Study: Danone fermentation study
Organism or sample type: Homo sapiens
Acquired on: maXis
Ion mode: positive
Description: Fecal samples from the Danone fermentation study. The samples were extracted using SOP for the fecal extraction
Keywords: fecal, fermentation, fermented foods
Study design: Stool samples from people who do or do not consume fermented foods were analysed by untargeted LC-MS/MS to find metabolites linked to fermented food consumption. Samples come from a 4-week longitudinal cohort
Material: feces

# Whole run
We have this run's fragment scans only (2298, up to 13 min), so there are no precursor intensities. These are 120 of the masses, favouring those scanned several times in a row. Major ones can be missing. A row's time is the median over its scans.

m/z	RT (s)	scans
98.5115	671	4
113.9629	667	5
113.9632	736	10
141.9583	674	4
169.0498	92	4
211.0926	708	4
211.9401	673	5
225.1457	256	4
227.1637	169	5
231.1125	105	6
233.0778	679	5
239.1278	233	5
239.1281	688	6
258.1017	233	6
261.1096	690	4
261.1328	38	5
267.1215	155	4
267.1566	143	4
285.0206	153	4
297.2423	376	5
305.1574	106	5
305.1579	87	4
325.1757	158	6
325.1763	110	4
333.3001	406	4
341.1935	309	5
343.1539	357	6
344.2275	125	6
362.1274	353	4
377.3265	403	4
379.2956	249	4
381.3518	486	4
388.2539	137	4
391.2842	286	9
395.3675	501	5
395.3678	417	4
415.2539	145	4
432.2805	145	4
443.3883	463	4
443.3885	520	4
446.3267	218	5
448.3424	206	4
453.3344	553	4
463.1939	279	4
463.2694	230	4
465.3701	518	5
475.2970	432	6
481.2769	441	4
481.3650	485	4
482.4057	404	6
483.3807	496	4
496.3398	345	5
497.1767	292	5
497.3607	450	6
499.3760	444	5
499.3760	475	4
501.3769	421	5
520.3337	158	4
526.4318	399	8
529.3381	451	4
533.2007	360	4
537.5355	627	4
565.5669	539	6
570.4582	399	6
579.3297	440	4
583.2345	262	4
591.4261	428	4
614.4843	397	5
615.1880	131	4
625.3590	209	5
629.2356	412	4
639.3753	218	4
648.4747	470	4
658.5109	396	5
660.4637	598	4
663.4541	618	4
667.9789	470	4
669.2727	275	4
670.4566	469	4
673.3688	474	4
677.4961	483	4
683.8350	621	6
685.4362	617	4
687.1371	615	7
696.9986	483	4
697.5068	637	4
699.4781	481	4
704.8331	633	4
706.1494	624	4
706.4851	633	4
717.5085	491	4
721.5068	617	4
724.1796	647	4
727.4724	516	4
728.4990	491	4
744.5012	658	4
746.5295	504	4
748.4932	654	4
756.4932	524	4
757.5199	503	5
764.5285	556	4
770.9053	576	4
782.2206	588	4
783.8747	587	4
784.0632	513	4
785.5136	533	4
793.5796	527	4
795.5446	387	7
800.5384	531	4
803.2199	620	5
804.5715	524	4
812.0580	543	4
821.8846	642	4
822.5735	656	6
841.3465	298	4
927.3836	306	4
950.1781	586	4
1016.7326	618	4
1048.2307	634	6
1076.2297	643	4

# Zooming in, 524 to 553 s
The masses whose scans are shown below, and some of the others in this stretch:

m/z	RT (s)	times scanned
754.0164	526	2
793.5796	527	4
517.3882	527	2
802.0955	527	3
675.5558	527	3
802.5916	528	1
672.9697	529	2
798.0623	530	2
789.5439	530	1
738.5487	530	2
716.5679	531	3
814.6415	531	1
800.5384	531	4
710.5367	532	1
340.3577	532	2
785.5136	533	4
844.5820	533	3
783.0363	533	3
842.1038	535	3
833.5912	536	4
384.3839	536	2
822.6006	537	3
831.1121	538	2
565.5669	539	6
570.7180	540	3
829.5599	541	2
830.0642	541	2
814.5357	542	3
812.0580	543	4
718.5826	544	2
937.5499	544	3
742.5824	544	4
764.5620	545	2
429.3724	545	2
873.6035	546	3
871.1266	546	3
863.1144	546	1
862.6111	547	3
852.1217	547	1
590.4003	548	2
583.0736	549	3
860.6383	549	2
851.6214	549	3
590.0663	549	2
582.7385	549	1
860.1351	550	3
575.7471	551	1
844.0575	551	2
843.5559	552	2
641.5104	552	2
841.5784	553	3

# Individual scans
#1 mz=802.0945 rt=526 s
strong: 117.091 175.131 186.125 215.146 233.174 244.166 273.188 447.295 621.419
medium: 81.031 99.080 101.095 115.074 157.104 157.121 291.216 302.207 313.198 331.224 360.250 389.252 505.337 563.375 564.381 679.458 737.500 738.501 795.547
Low-mass fragments fit 117.091 C6H13O2+, 99.080 C6H11O+.

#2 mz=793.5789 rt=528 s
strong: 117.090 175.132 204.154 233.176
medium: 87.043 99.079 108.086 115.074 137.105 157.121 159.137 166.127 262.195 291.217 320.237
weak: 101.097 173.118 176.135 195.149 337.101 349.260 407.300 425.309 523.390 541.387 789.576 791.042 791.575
Low-mass fragments fit 159.137 C9H19O2+, 117.090 C6H13O2+, 87.043 C4H7O2+.

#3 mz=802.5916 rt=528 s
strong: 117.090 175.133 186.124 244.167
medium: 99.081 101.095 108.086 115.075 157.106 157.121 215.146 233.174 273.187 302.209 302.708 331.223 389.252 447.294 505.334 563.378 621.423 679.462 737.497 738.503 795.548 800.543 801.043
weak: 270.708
Low-mass fragments fit 115.075 C6H11O2+, 101.095 C6H13O+.

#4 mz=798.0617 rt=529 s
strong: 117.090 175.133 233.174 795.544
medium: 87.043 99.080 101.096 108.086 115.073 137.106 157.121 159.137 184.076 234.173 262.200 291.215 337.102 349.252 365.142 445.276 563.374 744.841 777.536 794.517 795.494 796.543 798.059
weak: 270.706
Low-mass fragments fit 157.121 C9H17O2+, 101.096 C6H13O+, 99.080 C6H11O+.

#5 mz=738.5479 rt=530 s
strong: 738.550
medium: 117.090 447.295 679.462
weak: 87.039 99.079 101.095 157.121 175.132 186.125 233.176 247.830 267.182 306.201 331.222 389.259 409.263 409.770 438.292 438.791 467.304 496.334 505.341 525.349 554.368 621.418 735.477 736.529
Composition C40H77NNaO9+; not identified further. Another ion of the same compound would help confirm this.

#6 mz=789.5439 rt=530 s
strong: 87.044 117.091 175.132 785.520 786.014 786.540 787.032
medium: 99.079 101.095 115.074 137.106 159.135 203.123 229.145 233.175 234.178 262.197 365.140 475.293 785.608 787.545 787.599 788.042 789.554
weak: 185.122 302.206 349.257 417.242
Low-mass fragments fit 117.091 C6H13O2+, 87.044 C4H7O2+.

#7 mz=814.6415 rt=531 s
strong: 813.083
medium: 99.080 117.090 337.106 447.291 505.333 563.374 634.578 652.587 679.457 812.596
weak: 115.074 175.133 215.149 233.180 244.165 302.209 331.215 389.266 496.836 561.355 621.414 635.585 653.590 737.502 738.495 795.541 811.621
Best ion formula, uncertain: C46H88NO10+.

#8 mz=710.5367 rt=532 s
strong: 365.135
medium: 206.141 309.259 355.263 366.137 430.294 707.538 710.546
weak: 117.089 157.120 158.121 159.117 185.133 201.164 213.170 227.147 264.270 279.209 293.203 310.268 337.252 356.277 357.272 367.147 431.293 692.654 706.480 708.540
Best ion formula, uncertain: C44H72NO6+. This scan alone may not settle the call.

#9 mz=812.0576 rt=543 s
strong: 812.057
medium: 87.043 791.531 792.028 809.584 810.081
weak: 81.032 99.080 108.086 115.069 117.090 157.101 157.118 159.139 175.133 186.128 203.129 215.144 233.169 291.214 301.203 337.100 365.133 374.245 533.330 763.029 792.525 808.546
Low-mass fragments fit 117.090 C6H13O2+, 99.080 C6H11O+.

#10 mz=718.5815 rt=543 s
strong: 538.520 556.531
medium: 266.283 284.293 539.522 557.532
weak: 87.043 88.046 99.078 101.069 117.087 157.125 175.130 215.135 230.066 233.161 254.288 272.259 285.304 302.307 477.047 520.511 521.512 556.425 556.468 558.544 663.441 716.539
Best ion formula, uncertain: C40H80NO9+. This scan alone may not settle the call.

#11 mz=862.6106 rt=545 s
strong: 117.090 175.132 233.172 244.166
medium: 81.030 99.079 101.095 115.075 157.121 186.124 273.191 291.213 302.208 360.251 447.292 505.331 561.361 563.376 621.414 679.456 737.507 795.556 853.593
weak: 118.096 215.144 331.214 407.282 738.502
Low-mass fragments fit 117.090 C6H13O2+, 115.075 C6H11O2+.

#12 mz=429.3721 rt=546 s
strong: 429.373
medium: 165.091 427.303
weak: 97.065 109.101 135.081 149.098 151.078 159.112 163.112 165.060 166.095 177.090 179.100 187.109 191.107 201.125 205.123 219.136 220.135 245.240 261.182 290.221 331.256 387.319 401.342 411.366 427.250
Composition C29H49O2+; not identified further. This scan alone may not settle the call.
Fragment ions:
m/z 165.091 C10H13O2+
m/z 177.090 C11H13O2+
m/z 191.107 C12H15O2+
m/z 429.373 precursor

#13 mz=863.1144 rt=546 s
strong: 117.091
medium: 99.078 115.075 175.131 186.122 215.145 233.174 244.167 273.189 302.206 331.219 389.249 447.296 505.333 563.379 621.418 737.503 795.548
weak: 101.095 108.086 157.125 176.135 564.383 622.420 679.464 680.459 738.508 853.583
Low-mass fragments fit 117.091 C6H13O2+, 115.075 C6H11O2+.

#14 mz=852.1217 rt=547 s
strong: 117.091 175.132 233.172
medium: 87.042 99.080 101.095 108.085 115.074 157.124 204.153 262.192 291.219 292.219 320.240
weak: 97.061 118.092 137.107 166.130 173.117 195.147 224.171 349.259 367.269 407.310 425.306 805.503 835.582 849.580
Low-mass fragments fit 173.117 C9H17O3+, 137.107 C8H13N2+, 117.091 C6H13O2+, 99.080 C6H11O+.

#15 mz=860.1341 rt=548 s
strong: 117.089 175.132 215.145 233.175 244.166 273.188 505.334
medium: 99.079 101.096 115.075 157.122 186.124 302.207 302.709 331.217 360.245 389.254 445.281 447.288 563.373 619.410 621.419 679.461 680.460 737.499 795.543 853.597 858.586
Low-mass fragments fit 157.122 C9H17O2+, 115.075 C6H11O2+, 101.096 C6H13O+.

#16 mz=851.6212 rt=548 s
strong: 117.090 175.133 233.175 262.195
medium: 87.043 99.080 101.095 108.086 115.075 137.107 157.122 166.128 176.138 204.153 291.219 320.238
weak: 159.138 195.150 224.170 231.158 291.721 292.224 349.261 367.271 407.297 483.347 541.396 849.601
Low-mass fragments fit 159.138 C9H19O2+, 157.122 C9H17O2+, 137.107 C8H13N2+, 117.090 C6H13O2+, 115.075 C6H11O2+, 99.080 C6H11O+.

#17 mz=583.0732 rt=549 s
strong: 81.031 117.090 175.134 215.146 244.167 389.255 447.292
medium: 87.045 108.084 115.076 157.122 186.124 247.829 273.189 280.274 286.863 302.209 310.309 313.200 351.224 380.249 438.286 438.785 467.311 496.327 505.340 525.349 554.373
Low-mass fragments fit 157.122 C9H17O2+.

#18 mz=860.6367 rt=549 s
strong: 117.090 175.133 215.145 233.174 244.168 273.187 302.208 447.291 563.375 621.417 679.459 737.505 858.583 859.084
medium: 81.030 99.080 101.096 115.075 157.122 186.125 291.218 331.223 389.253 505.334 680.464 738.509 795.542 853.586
Low-mass fragments fit 157.122 C9H17O2+, 117.090 C6H13O2+, 115.075 C6H11O2+.

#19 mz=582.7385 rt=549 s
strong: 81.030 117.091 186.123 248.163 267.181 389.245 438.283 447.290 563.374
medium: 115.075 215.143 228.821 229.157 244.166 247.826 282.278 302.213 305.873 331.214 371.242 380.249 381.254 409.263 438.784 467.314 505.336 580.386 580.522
Low-mass fragments fit 117.091 C6H13O2+, 115.075 C6H11O2+.

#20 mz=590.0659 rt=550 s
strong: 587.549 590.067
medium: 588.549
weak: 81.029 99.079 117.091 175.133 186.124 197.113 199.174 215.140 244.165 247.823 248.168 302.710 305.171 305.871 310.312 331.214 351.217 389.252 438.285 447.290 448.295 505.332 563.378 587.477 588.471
Reads as inorganic or metal-containing ion.

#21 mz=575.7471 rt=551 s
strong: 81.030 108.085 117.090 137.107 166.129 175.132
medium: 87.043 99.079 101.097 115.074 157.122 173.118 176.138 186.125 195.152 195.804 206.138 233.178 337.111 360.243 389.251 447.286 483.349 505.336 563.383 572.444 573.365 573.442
Low-mass fragments fit 157.122 C9H17O2+, 137.107 C8H13N2+, 117.090 C6H13O2+.

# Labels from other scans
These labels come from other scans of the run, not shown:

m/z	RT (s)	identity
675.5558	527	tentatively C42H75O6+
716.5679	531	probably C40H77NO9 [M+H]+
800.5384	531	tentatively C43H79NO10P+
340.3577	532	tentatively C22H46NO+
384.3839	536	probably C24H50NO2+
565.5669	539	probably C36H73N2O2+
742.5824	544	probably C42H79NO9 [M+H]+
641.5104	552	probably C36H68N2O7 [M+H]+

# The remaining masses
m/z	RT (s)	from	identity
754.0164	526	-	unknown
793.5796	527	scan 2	unknown
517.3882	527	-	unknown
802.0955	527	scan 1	unknown
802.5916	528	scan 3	unknown
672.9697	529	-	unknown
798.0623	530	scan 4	unknown
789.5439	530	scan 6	unknown
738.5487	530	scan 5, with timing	probably [M+Na]+ of the molecule that gives 716.5679 (C40H77NO9)
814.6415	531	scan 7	tentatively C46H88NO10+
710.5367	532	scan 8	tentatively C44H72NO6+
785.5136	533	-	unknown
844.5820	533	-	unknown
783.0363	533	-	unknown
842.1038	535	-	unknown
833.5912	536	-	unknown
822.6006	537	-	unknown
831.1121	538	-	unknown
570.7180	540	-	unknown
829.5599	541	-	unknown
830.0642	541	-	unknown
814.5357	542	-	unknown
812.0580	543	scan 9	unknown
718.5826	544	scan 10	tentatively C40H80NO9+
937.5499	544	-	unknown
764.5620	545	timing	probably [M+Na]+ of the molecule that gives 742.5824 (C42H79NO9)
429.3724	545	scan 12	probably C29H49O2+
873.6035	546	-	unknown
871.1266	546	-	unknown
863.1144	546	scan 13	unknown
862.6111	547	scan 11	unknown
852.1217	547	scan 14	unknown
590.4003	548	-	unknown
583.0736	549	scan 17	unknown
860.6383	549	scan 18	unknown
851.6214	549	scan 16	unknown
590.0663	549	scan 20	probably an inorganic or metal-containing ion
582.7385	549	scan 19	unknown
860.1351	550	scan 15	unknown
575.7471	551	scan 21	unknown
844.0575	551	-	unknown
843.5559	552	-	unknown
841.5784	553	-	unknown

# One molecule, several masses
- At 531 s, 2 masses probably come from one molecule, C40H77NO9: 716.5679 [M+H]+ and 738.5487 [M+Na]+.
- At 544 s, 2 masses probably come from one molecule, C42H79NO9: 742.5824 [M+H]+ and 764.5620 [M+Na]+.